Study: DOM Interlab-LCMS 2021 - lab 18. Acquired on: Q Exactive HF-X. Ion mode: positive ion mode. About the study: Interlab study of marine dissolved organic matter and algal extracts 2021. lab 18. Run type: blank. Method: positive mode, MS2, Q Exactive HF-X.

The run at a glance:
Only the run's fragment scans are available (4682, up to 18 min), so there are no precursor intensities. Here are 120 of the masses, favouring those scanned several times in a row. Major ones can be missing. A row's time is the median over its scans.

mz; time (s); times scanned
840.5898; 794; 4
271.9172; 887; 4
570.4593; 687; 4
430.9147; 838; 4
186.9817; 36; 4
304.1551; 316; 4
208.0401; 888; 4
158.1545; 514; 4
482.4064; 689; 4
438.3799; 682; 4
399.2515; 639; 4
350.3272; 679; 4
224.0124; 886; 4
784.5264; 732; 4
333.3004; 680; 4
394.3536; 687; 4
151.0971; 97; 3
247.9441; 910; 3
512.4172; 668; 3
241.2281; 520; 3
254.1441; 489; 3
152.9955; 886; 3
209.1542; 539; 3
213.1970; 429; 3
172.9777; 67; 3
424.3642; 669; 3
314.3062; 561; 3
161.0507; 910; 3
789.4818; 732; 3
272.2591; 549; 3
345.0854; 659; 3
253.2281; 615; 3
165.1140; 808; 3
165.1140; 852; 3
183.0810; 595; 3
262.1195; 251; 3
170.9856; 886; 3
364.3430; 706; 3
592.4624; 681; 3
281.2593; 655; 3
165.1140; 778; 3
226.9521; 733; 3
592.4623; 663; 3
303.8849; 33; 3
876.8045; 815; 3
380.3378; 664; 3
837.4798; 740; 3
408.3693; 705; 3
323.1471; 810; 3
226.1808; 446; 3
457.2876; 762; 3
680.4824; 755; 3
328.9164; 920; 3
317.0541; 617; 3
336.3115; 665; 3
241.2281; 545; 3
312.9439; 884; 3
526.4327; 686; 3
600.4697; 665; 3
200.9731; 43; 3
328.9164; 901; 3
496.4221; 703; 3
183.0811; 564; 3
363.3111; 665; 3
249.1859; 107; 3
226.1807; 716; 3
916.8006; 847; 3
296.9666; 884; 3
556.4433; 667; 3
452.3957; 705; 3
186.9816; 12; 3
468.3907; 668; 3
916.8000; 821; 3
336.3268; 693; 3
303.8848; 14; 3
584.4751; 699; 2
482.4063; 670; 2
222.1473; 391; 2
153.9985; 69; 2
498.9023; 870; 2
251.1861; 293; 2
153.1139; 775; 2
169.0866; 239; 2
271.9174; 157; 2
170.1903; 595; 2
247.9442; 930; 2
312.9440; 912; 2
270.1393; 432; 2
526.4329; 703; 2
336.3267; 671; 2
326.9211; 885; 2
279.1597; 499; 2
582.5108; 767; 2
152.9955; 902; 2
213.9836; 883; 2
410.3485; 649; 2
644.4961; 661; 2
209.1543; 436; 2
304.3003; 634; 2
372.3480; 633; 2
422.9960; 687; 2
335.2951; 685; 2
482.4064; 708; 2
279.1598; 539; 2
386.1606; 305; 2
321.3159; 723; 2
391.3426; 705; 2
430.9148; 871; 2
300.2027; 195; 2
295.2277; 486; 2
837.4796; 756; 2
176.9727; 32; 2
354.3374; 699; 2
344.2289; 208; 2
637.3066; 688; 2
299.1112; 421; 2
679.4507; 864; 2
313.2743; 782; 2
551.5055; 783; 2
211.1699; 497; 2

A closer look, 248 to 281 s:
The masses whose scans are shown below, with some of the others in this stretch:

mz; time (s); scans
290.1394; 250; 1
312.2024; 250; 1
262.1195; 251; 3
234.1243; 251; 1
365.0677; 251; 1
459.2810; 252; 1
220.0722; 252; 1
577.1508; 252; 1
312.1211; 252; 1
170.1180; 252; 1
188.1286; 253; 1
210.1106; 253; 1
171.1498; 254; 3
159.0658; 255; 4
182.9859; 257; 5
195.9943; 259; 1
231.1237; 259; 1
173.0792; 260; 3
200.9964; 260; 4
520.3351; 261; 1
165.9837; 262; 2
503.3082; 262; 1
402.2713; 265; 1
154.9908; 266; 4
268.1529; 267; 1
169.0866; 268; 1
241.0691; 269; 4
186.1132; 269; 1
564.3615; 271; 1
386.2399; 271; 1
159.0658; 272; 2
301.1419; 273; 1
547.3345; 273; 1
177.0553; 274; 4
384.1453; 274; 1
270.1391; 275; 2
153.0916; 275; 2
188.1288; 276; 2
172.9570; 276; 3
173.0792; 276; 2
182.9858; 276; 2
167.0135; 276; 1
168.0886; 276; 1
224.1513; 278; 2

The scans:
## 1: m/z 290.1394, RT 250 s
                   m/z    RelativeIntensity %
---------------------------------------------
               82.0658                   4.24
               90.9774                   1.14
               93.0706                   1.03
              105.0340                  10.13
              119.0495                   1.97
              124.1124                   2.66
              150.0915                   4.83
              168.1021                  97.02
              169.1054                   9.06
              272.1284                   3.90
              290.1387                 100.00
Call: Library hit: Benzoylecgonine; C16H19NO4; [M+H]+; CN1C2CCC1C(C(=O)O)C(OC(=O)c1ccccc1)C2. Compound class: Benzenoids / Benzene and substituted derivatives.
Assigned peaks:
- 82.0658 C5H8N+
- 93.0706 C7H9+
- 105.0340 C7H5O+ benzoyl
- 119.0495 C8H7O+
- 124.1124 C8H14N+
- 150.0915 C9H12NO+
- 168.1021 C9H14NO2+ (*C1CC2CCC(C1C(=O)O)N2C)
- 272.1284 C16H18NO3+
- 290.1387 C16H20NO4+ (precursor)

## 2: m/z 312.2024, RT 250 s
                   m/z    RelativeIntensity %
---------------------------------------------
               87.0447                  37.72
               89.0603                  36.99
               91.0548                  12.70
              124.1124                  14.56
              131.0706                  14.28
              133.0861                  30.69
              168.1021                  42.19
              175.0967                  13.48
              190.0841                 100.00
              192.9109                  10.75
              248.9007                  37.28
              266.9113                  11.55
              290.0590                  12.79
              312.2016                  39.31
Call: Tentative composition C13H30NO7+. This spectrum alone may not be enough to confirm it.

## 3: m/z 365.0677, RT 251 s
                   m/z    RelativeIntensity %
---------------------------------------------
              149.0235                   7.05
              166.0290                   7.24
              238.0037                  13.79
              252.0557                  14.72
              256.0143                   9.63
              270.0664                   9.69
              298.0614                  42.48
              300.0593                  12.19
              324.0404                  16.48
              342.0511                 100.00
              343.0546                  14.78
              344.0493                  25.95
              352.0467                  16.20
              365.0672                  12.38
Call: Reads as iron adduct ion (FeC14H19N3O5+).

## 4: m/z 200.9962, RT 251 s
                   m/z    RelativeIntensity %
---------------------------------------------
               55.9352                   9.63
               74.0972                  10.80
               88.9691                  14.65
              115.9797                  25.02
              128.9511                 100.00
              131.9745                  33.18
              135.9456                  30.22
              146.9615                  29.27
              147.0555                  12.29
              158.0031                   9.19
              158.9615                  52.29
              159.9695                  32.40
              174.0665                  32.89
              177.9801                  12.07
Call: Reads as inorganic or metal-containing ion.

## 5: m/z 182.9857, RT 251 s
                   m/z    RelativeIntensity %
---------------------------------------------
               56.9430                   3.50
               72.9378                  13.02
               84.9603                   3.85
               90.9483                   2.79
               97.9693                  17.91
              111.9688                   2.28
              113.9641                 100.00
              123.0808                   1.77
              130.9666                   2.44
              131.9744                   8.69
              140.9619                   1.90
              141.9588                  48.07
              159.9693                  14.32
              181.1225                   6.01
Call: Reads as inorganic or metal-containing ion.

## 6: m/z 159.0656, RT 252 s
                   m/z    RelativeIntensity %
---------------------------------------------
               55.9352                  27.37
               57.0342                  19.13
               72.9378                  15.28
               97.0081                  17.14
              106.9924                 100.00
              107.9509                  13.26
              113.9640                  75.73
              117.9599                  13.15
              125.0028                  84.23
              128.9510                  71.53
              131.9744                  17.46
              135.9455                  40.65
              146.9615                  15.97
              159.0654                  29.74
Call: Composition C7H11O4+; not identified further. May be an in-source fragment. Much of the strong signal is not assigned to this ion.

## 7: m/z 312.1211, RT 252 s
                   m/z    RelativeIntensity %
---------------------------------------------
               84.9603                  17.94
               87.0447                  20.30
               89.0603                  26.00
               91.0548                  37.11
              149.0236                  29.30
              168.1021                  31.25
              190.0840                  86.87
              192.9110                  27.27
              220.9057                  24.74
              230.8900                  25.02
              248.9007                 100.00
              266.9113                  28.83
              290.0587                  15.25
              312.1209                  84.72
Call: Elutes with scan 1, and together they fit one molecule, C16H19NO4, as [M+H]+ there and [M+Na]+ here. So this ion is probably C16H19NNaO4+.

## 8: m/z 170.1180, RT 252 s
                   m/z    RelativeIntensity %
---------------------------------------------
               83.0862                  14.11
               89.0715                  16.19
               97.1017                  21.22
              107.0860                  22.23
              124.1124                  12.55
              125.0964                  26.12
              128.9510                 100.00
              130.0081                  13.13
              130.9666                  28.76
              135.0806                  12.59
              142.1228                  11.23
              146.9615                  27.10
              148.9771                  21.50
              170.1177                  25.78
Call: Composition C9H16NO2+; not identified further. Much of the strong signal is not assigned to this ion.

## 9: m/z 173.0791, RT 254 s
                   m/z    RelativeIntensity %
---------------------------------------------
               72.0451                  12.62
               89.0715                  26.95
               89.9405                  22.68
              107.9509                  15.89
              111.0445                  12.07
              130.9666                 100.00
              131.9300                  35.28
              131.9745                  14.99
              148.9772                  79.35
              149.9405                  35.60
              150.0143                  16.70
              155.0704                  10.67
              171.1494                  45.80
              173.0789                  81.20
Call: Tentative composition C6H14NaO4+. This spectrum alone may not be enough to confirm it. Much of the strong signal is not assigned to this ion.

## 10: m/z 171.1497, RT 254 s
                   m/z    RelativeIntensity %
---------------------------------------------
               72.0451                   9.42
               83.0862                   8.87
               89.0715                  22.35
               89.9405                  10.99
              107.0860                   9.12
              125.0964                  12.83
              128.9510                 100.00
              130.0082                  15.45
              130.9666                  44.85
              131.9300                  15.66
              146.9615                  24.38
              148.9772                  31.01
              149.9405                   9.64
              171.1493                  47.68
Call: Tentative composition C9H19N2O+. This spectrum alone may not be enough to confirm it. Much of the strong signal is not assigned to this ion.

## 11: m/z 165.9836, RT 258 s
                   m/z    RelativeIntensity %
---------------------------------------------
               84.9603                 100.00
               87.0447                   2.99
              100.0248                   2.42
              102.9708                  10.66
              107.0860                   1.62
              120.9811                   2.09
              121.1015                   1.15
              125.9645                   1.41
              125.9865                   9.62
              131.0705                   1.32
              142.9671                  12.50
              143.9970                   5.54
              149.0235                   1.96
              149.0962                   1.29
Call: Reads as inorganic or metal-containing ion.

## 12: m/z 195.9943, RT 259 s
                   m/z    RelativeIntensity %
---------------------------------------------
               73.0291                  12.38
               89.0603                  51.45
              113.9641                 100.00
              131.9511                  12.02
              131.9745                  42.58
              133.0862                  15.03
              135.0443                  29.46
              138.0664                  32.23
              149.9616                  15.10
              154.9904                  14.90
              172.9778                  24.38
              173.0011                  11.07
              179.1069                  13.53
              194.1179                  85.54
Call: No confident formula. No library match.

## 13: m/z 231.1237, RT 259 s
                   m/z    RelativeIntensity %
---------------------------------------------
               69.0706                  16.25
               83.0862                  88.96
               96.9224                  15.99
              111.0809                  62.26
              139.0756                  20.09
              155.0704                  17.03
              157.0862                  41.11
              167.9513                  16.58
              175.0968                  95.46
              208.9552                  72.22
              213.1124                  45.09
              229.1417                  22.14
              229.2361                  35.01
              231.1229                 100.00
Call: Tentative composition C11H19O5+. This ion alone may not settle the call.
Assigned peaks:
- 69.0706 C5H9+
- 83.0862 C6H11+
- 111.0809 C7H11O+
- 139.0756 C8H11O2+
- 155.0704 C8H11O3+
- 157.0862 C8H13O3+
- 175.0968 C8H15O4+
- 213.1124 C11H17O4+
- 231.1229 C11H19O5+ (precursor)

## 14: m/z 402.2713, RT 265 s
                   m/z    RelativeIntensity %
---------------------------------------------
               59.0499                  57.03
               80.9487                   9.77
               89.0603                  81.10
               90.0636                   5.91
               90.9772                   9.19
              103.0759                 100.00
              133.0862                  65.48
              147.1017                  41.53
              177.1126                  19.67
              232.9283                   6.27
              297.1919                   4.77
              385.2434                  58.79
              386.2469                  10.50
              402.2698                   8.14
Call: Likely COCCOCCOCCOCCOCCOCCOCCOCCO (C17H36O9, [M+NH4]+). Likely class: Organooxygen compounds.
Assigned peaks:
- 59.0499 C3H7O+
- 89.0603 C4H9O2+
- 103.0759 C5H11O2+ (*CCOCCOC)
- 133.0862 C6H13O3+
- 147.1017 C7H15O3+ (*CCOCCOCCOC)
- 177.1126 C8H17O4+
- 297.1919 C13H29O7+
- 385.2434 C17H37O9+
- 402.2698 C17H40NO9+ (precursor)
Chance of each structure for C17H36O9 [M+NH4]+:
- 75% COCCOCCOCCOCCOCCOCCOCCOCCO
- 25% none of these

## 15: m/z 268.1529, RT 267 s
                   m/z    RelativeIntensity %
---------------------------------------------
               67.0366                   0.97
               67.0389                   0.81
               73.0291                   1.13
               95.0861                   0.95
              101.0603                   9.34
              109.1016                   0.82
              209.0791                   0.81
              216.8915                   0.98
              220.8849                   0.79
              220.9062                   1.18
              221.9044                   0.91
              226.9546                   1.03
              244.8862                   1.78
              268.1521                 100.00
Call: Fragments with one fitting formula: 109.1016 C8H13+, 101.0603 C5H9O2+, 95.0861 C7H11+, 73.0291 C3H5O2+. No confident formula. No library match.

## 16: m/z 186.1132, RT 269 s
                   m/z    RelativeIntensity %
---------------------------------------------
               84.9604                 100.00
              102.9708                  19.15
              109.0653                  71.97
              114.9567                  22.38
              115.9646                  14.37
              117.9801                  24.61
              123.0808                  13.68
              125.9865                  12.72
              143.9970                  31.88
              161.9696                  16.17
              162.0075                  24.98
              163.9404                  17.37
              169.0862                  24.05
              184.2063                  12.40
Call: Tentative composition C9H16NO3+. Much of the strong signal is not assigned to this ion.

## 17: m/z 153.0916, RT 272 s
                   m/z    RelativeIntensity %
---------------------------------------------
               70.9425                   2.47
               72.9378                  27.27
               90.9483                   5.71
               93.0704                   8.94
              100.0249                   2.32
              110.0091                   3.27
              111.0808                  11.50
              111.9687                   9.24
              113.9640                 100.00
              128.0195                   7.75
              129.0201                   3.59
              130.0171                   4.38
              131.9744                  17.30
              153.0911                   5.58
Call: C9H13O2+; most likely C9H12O2 as [M+H]+. No structure assigned. Much of the strong signal is not assigned to this ion.

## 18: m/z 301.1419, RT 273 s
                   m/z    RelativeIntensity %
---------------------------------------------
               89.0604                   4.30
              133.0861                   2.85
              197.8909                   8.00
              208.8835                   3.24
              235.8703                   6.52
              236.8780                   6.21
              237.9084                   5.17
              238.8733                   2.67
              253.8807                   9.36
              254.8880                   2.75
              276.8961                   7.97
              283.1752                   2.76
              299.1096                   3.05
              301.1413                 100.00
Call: Fragments with one fitting formula: 133.0861 C6H13O3+, 89.0604 C4H9O2+. Possible markers: 133.0861 (polyethylene glycol unit), 89.0604 (polyethylene glycol unit). No confident formula. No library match.

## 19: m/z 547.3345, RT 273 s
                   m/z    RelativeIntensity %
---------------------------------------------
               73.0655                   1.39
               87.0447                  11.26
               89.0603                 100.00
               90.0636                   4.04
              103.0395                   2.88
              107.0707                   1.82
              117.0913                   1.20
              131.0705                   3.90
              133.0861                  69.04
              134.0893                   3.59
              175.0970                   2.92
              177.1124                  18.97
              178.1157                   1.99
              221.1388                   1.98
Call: Likely dodecaethylene glycol, OCCOCCOCCOCCOCCOCCOCCOCCOCCOCCOCCOCCO (C24H50O13, [M+H]+). Likely class: Organooxygen compounds.
Assigned peaks:
- 87.0447 C4H7O2+
- 89.0603 C4H9O2+ (*CCOCCO)
- 133.0861 C6H13O3+ (*CCOCCOCCO)
- 177.1124 C8H17O4+ (*CCOCCOCCOCCO)
Chance of each structure for C24H50O13 [M+H]+:
- 84% dodecaethylene glycol, OCCOCCOCCOCCOCCOCCOCCOCCOCCOCCOCCOCCO
- 16% none of these

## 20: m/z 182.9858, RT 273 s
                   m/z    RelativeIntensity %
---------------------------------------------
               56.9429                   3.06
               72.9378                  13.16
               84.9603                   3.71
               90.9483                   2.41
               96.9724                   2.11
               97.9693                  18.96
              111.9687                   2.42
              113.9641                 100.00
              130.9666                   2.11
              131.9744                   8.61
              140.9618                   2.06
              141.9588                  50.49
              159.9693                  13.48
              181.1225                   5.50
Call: Reads as inorganic or metal-containing ion.

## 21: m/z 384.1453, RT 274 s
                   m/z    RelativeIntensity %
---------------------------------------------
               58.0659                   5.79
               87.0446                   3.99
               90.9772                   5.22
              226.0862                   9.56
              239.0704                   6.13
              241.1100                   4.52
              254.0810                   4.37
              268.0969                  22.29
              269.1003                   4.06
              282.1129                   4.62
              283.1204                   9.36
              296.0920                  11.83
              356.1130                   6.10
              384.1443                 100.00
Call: Tentative composition C21H22NO6+.
Assigned peaks:
- 58.0659 C3H8N+
- 87.0446 C4H7O2+
- 226.0862 C14H12NO2+
- 239.0704 C15H11O3+
- 241.1100 C15H15NO2+•
- 268.0969 C16H14NO3+
- 282.1129 C17H16NO3+
- 283.1204 C17H17NO3+•
- 296.0920 C17H14NO4+
- 356.1130 C19H18NO6+
- 384.1443 C21H22NO6+ (precursor)

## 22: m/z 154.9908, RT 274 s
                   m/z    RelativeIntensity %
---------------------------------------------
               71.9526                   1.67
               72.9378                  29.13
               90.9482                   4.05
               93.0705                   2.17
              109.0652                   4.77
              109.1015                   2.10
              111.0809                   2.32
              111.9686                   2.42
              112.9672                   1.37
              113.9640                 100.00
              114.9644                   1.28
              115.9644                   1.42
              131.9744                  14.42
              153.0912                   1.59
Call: Reads as inorganic or metal-containing ion.

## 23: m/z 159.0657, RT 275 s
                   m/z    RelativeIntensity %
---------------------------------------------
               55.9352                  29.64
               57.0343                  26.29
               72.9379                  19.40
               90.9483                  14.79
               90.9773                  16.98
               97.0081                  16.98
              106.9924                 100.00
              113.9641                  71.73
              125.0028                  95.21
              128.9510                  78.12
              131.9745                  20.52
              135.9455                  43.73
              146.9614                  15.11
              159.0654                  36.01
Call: Composition C7H11O4+; not identified further. May be an in-source fragment. Much of the strong signal is not assigned to this ion.

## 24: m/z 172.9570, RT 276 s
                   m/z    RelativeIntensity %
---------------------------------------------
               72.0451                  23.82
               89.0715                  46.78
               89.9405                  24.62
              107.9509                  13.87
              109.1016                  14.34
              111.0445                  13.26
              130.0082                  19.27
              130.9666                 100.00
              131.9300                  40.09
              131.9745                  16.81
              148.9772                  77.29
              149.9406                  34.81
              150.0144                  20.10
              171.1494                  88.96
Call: No confident formula. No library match.

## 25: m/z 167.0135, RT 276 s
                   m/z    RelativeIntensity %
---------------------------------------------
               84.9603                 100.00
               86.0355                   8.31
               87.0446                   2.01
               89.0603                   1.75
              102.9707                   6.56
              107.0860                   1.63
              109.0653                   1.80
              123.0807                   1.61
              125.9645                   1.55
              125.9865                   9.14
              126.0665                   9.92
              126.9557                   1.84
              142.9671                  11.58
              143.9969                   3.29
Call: Reads as inorganic or metal-containing ion.

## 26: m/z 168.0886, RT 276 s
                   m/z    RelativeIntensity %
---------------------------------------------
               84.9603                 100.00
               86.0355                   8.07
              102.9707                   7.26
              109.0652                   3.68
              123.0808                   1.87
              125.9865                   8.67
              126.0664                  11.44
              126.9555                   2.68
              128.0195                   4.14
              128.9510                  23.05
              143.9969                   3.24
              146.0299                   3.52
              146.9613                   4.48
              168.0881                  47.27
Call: Composition C6H10N5O+; not identified further. This scan alone may not settle the call. Much of the strong signal is not assigned to this ion.

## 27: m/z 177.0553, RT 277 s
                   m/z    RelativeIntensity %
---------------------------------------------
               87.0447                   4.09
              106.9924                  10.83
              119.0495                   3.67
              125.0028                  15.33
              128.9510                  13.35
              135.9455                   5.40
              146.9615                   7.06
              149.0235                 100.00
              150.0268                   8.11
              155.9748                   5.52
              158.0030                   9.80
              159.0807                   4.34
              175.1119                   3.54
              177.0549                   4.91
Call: Tentative composition C10H9O3+. May be an in-source fragment.
Assigned peaks:
- 149.0235 C8H5O3+
- 177.0549 C10H9O3+ (precursor)

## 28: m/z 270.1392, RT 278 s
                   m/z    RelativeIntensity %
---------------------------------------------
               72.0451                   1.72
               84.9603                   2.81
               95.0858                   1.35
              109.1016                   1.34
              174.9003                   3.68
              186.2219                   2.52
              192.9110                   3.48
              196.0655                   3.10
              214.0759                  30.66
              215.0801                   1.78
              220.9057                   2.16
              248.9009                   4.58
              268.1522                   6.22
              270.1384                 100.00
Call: Mass differences fit C4H8 to 214.0759. Fragments with one fitting formula: 72.0451 C3H6NO+. No confident formula. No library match.

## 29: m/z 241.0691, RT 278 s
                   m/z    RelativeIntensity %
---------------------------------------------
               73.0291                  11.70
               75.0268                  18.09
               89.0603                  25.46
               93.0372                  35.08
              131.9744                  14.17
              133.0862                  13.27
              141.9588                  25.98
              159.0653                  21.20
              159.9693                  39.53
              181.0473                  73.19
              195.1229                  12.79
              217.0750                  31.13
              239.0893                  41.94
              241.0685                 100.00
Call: Tentatively triacetin, CC(=O)OCC(COC(C)=O)OC(C)=O or a related isomer (C9H14O6, [M+Na]+).

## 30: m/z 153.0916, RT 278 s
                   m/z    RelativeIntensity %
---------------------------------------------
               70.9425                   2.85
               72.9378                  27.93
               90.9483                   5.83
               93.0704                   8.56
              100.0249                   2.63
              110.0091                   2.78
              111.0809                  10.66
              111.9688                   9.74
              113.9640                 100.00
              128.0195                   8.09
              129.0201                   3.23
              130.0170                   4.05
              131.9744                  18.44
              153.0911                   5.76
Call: C9H13O2+; most likely C9H12O2 as [M+H]+. No structure assigned. Much of the strong signal is not assigned to this ion.

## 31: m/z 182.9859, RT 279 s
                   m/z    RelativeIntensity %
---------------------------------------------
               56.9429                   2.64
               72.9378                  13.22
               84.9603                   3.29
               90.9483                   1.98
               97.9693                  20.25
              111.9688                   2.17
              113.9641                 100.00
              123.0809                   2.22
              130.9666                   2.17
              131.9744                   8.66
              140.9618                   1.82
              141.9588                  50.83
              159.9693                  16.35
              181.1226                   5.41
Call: Reads as inorganic or metal-containing ion.

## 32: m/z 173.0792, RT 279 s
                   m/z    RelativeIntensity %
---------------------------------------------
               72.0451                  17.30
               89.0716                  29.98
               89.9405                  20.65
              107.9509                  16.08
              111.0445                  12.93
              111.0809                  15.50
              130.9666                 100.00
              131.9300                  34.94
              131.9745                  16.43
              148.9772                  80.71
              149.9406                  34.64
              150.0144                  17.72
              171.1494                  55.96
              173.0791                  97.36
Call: Tentative composition C6H14NaO4+. This spectrum alone may not be enough to confirm it. Much of the strong signal is not assigned to this ion.

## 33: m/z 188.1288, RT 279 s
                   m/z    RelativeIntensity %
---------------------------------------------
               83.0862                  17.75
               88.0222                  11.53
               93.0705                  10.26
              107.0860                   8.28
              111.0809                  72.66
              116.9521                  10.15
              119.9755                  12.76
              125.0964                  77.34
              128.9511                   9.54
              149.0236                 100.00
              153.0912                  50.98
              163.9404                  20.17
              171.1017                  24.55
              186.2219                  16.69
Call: C9H18NO3+; most likely C9H14O3 as [M+NH4]+. No structure assigned.
Assigned peaks:
- 83.0862 C6H11+
- 93.0705 C7H9+
- 107.0860 C8H11+
- 111.0809 C7H11O+
- 125.0964 C8H13O+
- 153.0912 C9H13O2+
- 171.1017 C9H15O3+

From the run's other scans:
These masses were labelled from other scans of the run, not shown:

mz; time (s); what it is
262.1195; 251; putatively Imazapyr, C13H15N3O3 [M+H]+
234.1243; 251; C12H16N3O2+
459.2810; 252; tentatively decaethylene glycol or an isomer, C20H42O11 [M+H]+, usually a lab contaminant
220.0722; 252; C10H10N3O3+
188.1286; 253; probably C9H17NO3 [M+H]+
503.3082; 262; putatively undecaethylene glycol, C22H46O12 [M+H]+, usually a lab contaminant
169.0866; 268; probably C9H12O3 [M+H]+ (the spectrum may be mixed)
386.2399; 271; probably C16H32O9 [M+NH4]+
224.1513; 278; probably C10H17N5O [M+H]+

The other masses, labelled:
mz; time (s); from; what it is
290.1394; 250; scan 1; putatively Benzoylecgonine, C16H19NO4 [M+H]+
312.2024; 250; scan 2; tentatively C13H30NO7+
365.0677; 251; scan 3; probably an iron adduct ion
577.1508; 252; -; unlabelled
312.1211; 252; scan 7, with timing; probably [M+Na]+ of the molecule that gives 290.1394 (putatively Benzoylecgonine)
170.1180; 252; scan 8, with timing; probably [M+H-H2O]+ of the molecule that gives 188.1286 (C9H17NO3)
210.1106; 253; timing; probably [M+Na]+ of the molecule that gives 188.1286 (C9H17NO3)
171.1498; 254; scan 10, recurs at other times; tentatively C9H19N2O+ (the spectrum may be mixed) (perhaps background, or a peak's tail)
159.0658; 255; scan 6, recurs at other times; probably C7H11O4+ (the spectrum may be mixed) (perhaps background, or a peak's tail)
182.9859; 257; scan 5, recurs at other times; probably an inorganic or metal-containing ion (perhaps background, or a peak's tail)
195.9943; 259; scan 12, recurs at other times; unlabelled (perhaps background, or a peak's tail)
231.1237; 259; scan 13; tentatively C11H19O5+
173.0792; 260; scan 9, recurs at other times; tentatively C6H14NaO4+ (the spectrum may be mixed) (perhaps background, or a peak's tail)
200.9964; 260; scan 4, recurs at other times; probably an inorganic or metal-containing ion (perhaps background, or a peak's tail)
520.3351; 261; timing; probably [M+NH4]+ of the molecule that gives 503.3082 (putatively undecaethylene glycol), usually a lab contaminant
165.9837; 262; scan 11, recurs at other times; probably an inorganic or metal-containing ion (perhaps background, or a peak's tail)
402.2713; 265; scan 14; likely COCCOCCOCCOCCOCCOCCOCCOCCO, C17H36O9 [M+NH4]+, usually a lab contaminant
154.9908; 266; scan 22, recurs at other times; probably an inorganic or metal-containing ion (perhaps background, or a peak's tail)
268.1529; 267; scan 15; unlabelled
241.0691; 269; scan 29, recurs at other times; tentatively triacetin or an isomer, C9H14O6 [M+Na]+ (perhaps background, or a peak's tail)
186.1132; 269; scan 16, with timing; probably [M+NH4]+ of the molecule that gives 169.0866 (C9H12O3)
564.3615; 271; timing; probably [M+NH4]+ of the molecule that gives 547.3345 (likely dodecaethylene glycol), usually a lab contaminant
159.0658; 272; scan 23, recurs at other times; probably C7H11O4+ (the spectrum may be mixed) (perhaps background, or a peak's tail)
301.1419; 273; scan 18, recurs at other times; unlabelled (perhaps background, or a peak's tail)
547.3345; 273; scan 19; likely dodecaethylene glycol, C24H50O13 [M+H]+, usually a lab contaminant
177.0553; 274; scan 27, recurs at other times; tentatively C10H9O3+ (perhaps background, or a peak's tail)
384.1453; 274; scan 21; tentatively C21H22NO6+
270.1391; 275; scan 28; unlabelled
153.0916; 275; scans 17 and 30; probably C9H12O2 [M+H]+ (the spectrum may be mixed)
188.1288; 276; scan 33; probably C9H14O3 [M+NH4]+
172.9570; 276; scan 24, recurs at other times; unlabelled (perhaps background, or a peak's tail)
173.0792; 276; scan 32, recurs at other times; tentatively C6H14NaO4+ (the spectrum may be mixed) (perhaps background, or a peak's tail)
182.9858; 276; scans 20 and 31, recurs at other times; probably an inorganic or metal-containing ion (perhaps background, or a peak's tail)
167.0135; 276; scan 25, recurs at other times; probably an inorganic or metal-containing ion (perhaps background, or a peak's tail)
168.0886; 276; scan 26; probably C6H10N5O+ (the spectrum may be mixed)

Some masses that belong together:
- At 250 s, 2 masses probably come from one molecule, putatively Benzoylecgonine (C16H19NO4): 290.1394 [M+H]+ and 312.1211 [M+Na]+.
- At 253 s, 3 masses probably come from one molecule, C9H17NO3: 188.1286 [M+H]+, 210.1106 [M+Na]+ and 170.1180 [M+H-H2O]+.
- At 262 s, 2 masses probably come from one molecule, putatively undecaethylene glycol (C22H46O12), usually a lab contaminant: 503.3082 [M+H]+ and 520.3351 [M+NH4]+.
- At 268 s, 2 masses probably come from one molecule, C9H12O3: 169.0866 [M+H]+ and 186.1132 [M+NH4]+.
- At 273 s, 2 masses probably come from one molecule, likely dodecaethylene glycol (C24H50O13), usually a lab contaminant: 547.3345 [M+H]+ and 564.3615 [M+NH4]+.